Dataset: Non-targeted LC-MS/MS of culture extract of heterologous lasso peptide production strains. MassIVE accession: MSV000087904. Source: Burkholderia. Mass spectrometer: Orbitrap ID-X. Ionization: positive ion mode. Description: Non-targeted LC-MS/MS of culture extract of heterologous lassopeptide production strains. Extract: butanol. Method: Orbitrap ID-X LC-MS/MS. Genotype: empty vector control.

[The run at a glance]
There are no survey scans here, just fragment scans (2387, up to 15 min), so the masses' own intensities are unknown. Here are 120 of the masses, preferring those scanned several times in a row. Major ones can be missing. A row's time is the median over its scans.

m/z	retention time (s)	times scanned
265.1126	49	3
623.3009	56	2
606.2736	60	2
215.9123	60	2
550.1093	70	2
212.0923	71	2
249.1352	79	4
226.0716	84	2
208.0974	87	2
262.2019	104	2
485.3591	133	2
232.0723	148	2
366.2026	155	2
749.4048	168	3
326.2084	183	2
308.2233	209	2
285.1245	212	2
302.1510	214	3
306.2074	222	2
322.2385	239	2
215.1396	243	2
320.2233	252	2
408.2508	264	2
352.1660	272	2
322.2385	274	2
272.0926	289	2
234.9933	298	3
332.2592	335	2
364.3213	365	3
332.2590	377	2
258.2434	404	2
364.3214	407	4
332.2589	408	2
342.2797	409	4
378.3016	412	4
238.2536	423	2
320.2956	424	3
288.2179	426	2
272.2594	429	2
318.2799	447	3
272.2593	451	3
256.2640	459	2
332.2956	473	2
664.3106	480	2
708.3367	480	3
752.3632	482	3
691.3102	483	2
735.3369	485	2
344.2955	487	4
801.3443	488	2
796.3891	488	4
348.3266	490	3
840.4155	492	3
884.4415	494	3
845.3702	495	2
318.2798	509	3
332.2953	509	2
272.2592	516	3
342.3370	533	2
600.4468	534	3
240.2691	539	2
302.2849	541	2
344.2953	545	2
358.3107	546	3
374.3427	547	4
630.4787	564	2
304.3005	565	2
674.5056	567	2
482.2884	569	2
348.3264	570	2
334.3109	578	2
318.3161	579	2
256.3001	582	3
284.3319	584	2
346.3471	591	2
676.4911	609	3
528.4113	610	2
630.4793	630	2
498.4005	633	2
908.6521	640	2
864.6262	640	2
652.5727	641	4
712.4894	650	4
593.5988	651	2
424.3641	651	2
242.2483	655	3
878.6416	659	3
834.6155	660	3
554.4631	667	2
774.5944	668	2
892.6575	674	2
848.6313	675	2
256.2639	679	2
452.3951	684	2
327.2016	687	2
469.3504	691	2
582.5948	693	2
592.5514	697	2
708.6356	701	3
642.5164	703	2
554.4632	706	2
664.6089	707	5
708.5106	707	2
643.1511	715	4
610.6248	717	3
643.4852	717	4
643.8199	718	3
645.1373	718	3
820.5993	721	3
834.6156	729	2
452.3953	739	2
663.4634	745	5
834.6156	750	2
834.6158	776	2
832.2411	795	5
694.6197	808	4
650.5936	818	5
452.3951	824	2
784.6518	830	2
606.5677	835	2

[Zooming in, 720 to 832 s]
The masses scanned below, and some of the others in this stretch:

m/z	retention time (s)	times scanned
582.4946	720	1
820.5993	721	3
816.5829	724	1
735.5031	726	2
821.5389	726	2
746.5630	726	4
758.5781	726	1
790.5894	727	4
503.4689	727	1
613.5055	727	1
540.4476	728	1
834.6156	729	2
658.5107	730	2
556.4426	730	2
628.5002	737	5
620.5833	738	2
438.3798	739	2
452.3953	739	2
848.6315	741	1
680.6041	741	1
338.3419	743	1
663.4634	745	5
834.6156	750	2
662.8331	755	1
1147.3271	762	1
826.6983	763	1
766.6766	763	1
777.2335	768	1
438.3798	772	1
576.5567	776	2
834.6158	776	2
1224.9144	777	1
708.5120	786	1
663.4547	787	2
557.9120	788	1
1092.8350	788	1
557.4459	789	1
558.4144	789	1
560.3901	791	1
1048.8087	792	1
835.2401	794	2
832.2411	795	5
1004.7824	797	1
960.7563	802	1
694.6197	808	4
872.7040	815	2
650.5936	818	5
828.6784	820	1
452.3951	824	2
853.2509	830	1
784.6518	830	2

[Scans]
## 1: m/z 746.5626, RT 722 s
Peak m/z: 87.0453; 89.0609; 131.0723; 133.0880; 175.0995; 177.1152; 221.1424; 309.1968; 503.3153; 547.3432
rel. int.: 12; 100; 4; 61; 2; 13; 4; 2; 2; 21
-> Tentative composition C37H80NO13+.

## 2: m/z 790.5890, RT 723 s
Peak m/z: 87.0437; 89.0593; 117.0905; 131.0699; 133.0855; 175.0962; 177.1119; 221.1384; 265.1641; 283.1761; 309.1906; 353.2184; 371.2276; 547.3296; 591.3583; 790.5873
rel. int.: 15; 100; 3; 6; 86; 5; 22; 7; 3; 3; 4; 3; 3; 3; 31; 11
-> Likely formula C39H80O14 ([M+NH4]+, ion C39H84NO14+). Estimated probability 0.77. Class: Organooxygen compounds.
Assigned peaks:
  790.5873: precursor
  591.3583: C26H55O14+
  221.1384: C10H21O5+
  177.1119: C8H17O4+
  175.0962: C8H15O4+
  133.0855: C6H13O3+
  131.0699: C6H11O3+
  89.0593: C4H9O2+
  87.0437: C4H7O2+

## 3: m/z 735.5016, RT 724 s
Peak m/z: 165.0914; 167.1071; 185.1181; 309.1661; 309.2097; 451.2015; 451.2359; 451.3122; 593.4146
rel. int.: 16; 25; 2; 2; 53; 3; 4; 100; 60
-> By mass alone: 167.1071 C10H15O2+, 165.0914 C10H13O2+. No formula scored well. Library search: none.

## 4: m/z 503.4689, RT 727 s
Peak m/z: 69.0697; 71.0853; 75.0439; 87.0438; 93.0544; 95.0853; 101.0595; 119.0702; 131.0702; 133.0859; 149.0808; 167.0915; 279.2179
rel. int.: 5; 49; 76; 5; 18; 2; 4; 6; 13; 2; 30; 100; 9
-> Tentative formulas, best first: C30H63O5+ 0.59. Top candidate: [M+H]+ of C30H62O5. If C30H63O5+: assigned ions: 167.0915 C6H15O5+, 149.0808 C6H13O4+, 131.0702 C6H11O3+, 119.0702 C5H11O3+, 93.0544 C3H9O3+, 87.0438 C4H7O2+, 75.0439 C3H7O2+, 71.0853 C5H11+, 69.0697 C5H9+. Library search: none.

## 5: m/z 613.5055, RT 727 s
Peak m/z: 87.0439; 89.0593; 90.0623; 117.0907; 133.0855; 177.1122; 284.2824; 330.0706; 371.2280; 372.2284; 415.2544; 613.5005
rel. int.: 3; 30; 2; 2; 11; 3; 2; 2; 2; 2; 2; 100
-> By mass alone: 133.0855 C6H13O3+, 117.0907 C6H13O2+, 89.0593 C4H9O2+, 87.0439 C4H7O2+. Possible markers: 133.0855 (polyethylene glycol unit), 89.0593 (polyethylene glycol unit). No formula scored well. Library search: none.

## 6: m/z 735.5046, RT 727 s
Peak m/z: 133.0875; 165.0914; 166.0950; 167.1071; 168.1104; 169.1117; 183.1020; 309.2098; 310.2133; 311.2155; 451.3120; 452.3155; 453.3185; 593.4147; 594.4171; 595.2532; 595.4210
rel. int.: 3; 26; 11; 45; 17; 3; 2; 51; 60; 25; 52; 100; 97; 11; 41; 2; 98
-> By mass alone: 167.1071 C10H15O2+, 165.0914 C10H13O2+. No formula scored well. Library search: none.

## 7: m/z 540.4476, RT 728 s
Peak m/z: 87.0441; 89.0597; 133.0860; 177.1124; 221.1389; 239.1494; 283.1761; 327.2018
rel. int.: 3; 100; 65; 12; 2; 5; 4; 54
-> [M+NH4]+ of C28H58O8; a weak lead is CCCCCCCCCCCCCCOCCOCCOCCOCCOCCOCCOCCO or something close to it. Estimated probability 0.61.
Assigned peaks:
  327.2018: C14H31O8+
  283.1761: C12H27O7+
  239.1494: C10H23O6+

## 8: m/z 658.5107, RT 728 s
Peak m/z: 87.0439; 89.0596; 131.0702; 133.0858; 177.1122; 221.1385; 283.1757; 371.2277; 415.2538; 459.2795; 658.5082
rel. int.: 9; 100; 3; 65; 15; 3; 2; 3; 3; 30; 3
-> Likely formula C33H68O11 ([M+NH4]+, ion C33H72NO11+). Estimated probability 0.78. Class: Organooxygen compounds.
Structure candidates for C33H68O11 [M+NH4]+, most likely first:
  C13-Alcohol-10-ethoxylate, CCCCCCCCCCCCCOCCOCCOCCOCCOCCOCCOCCOCCOCCOCCO 23%
  CCCCCCCCCCCC(C)OCCOCCOCCOCCOCCOCCOCCOCCOCCOCCO 20%
  CC(C)CCCCCCCCCCOCCOCCOCCOCCOCCOCCOCCOCCOCCOCCO 5%
  something else 52%
Assigned peaks:
  658.5082: precursor
  459.2795: C20H43O11+
  177.1122: C8H17O4+
  133.0858: C6H13O3+
  89.0596: C4H9O2+
  87.0439: C4H7O2+

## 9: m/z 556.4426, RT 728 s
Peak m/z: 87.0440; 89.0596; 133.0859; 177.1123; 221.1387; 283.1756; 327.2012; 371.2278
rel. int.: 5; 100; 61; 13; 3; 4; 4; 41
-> [M+NH4]+ of C28H58O9; probably Octaethylene glycol monododecyl ether, CCCCCCCCCCCCOCCOCCOCCOCCOCCOCCOCCOCCO or a near isomer. Estimated probability 0.71. Class: Organooxygen compounds.
Assigned peaks:
  371.2278: C16H35O9+
  327.2012: C14H31O8+
  177.1123: C8H17O4+
  133.0859: C6H13O3+
  89.0596: C4H9O2+
  87.0440: C4H7O2+

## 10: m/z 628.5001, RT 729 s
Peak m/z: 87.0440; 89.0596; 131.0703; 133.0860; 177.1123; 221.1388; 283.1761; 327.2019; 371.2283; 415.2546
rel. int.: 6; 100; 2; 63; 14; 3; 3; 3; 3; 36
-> [M+NH4]+ of C32H66O10; a weak lead is CCCCCCCCCCCCCCOCCOCCOCCOCCOCCOCCOCCOCCOCCO or something close to it. Estimated probability 0.66. Class: Organooxygen compounds.
Assigned peaks:
  415.2546: C18H39O10+
  177.1123: C8H17O4+
  133.0860: C6H13O3+
  89.0596: C4H9O2+
  87.0440: C4H7O2+

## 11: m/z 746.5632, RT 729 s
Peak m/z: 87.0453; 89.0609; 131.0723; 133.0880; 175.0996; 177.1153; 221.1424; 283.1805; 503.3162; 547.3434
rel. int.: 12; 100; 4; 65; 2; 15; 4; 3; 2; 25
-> Tentative composition C37H80NO13+.

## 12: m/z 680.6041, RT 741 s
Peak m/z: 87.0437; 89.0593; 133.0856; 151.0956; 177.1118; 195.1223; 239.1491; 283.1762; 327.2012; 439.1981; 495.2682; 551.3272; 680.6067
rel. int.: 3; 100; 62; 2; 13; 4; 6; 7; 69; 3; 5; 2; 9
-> Likely formula C38H78O8 ([M+NH4]+, ion C38H82NO8+). Estimated probability 0.79.
Structure candidates for C38H78O8 [M+NH4]+, most likely first:
  CCCCCCCCCCCCCCCCCCCCCCCCOCCOCCOCCOCCOCCOCCOCCO (in silico) 17%
  something else 83%
Assigned peaks:
  680.6067: precursor
  327.2012: C14H31O8+
  239.1491: C10H23O6+

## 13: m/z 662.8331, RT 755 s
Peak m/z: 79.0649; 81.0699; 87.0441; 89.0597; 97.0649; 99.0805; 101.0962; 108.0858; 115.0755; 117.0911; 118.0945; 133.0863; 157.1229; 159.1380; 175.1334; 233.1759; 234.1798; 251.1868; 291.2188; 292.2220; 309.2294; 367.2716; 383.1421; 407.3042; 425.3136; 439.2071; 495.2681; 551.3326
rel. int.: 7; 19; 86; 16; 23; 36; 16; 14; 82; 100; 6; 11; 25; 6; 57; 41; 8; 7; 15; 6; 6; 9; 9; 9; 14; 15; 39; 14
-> By mass alone: 159.1380 C9H19O2+, 133.0863 C6H13O3+, 117.0911 C6H13O2+, 115.0755 C6H11O2+, 101.0962 C6H13O+, 99.0805 C6H11O+, 97.0649 C6H9O+, 89.0597 C4H9O2+, 87.0441 C4H7O2+, 81.0699 C6H9+. Possible markers: 89.0597 (polyethylene glycol unit). No formula scored well. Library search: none.

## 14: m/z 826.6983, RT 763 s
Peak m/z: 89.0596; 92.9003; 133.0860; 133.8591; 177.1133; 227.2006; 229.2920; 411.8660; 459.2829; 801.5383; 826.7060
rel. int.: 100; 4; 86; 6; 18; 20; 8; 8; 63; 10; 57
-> Tentative composition C51H94NaO6+.

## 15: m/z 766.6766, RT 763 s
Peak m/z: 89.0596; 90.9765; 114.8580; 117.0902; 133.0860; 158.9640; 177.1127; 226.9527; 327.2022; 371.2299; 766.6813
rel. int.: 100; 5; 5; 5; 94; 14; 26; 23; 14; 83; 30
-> By mass alone: 133.0860 C6H13O3+, 89.0596 C4H9O2+. Possible markers: 133.0860 (polyethylene glycol unit), 89.0596 (polyethylene glycol unit). No formula scored well. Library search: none.

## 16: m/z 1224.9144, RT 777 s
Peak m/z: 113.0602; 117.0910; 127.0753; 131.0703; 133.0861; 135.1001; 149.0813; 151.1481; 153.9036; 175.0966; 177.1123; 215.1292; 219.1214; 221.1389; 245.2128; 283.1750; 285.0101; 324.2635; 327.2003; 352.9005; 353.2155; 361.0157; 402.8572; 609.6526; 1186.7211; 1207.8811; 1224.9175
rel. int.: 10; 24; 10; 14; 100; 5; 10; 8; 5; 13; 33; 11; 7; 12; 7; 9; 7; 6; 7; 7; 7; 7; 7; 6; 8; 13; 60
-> Tentative composition C62H130NO21+. Estimated probability 0.67.
Assigned peaks:
  1224.9175: precursor
  327.2003: C14H31O8+
  283.1750: C12H27O7+
  221.1389: C10H21O5+
  177.1123: C8H17O4+
  175.0966: C8H15O4+
  151.1481: C11H19+
  149.0813: C6H13O4+
  133.0861: C6H13O3+
  131.0703: C6H11O3+
  127.0753: C7H11O2+
  117.0910: C6H13O2+
  113.0602: C6H9O2+

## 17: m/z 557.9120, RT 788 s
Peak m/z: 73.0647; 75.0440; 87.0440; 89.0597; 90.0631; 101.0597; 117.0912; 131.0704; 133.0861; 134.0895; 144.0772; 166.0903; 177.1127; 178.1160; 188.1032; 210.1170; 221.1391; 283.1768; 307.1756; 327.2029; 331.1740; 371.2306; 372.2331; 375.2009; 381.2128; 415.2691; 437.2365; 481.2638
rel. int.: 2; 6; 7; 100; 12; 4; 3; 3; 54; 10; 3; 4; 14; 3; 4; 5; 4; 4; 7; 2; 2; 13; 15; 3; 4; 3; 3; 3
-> By mass alone: 133.0861 C6H13O3+, 89.0597 C4H9O2+, 87.0440 C4H7O2+, 75.0440 C3H7O2+. Possible markers: 133.0861 (polyethylene glycol unit), 89.0597 (polyethylene glycol unit). No formula scored well. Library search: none.

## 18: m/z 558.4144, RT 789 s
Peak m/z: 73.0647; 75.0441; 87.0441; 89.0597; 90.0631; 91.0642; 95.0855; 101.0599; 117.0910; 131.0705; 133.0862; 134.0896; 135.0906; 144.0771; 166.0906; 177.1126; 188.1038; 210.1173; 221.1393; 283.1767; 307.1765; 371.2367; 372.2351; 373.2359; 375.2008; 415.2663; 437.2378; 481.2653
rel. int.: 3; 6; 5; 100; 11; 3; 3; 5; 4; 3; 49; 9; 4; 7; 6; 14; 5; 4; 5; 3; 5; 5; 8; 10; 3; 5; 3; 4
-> By mass alone: 144.0771 C5H10N3O2+, 133.0862 C6H13O3+, 89.0597 C4H9O2+, 87.0441 C4H7O2+, 75.0441 C3H7O2+. Possible markers: 133.0862 (polyethylene glycol unit), 89.0597 (polyethylene glycol unit). No formula scored well. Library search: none.

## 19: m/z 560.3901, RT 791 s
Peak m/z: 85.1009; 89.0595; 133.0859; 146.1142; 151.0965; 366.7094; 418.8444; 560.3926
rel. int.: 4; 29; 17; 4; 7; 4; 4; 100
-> By mass alone: 151.0965 C6H15O4+, 133.0859 C6H13O3+, 89.0595 C4H9O2+, 85.1009 C6H13+. Possible markers: 133.0859 (polyethylene glycol unit), 89.0595 (polyethylene glycol unit). No formula scored well. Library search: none.

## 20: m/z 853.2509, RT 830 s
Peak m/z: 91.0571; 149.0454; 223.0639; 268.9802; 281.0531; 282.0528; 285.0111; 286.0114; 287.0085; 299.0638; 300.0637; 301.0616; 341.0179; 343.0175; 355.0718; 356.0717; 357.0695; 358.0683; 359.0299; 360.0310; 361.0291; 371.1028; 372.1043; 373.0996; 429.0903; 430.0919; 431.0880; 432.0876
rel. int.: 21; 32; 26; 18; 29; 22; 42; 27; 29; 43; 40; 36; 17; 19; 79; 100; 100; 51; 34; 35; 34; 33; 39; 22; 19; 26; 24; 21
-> By mass alone: 149.0454 C6H5N4O+. No formula scored well. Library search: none.

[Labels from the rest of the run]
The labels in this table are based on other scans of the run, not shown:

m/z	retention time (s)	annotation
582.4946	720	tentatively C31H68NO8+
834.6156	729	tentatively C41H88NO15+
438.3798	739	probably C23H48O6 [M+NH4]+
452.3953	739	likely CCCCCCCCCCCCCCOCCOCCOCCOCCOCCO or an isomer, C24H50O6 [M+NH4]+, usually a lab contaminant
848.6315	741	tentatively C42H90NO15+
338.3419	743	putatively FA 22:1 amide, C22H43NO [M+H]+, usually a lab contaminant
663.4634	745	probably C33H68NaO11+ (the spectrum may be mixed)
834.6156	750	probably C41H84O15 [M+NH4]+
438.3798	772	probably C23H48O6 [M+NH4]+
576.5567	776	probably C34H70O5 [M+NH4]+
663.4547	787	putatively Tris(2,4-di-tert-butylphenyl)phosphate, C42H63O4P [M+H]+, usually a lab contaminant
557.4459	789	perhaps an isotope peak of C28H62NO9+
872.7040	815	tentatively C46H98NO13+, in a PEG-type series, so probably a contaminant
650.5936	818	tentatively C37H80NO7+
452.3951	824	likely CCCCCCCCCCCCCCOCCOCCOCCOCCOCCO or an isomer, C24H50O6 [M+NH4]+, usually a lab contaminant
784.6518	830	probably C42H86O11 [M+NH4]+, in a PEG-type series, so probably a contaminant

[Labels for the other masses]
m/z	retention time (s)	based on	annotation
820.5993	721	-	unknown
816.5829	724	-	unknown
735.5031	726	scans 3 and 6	unknown
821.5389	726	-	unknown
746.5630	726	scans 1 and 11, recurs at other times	tentatively C37H80NO13+ (perhaps background, or a peak's tail)
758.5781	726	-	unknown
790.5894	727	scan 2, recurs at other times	probably C39H80O14 [M+NH4]+ (perhaps background, or a peak's tail)
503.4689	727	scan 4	unknown
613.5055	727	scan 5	unknown
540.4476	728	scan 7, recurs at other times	tentatively CCCCCCCCCCCCCCOCCOCCOCCOCCOCCOCCOCCO or an isomer, C28H58O8 [M+NH4]+, usually a lab contaminant (perhaps background, or a peak's tail)
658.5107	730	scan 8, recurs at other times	probably C33H68O11 [M+NH4]+ (perhaps background, or a peak's tail)
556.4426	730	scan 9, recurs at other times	likely Octaethylene glycol monododecyl ether or an isomer, C28H58O9 [M+NH4]+, usually a lab contaminant (perhaps background, or a peak's tail)
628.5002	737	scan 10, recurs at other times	tentatively CCCCCCCCCCCCCCOCCOCCOCCOCCOCCOCCOCCOCCOCCO or an isomer, C32H66O10 [M+NH4]+, usually a lab contaminant (perhaps background, or a peak's tail)
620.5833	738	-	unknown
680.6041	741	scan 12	probably C38H78O8 [M+NH4]+
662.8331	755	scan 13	unknown
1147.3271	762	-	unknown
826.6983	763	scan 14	perhaps an isotope peak of C51H94NaO6+
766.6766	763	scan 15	unknown
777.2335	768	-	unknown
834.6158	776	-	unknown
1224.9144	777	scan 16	tentatively C62H130NO21+, in a PEG-type series, so probably a contaminant
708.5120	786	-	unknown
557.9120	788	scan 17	unknown
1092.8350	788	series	likely an ethoxylated polymer, one of a series with steps of C2H4O
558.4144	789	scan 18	unknown
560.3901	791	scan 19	unknown
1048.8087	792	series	likely an ethoxylated polymer, one of a series with steps of C2H4O
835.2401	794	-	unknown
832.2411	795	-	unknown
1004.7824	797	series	likely an ethoxylated polymer, one of a series with steps of C2H4O
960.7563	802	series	likely an ethoxylated polymer, one of a series with steps of C2H4O
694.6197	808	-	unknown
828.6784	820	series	likely an ethoxylated polymer, one of a series with steps of C2H4O
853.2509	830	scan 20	unknown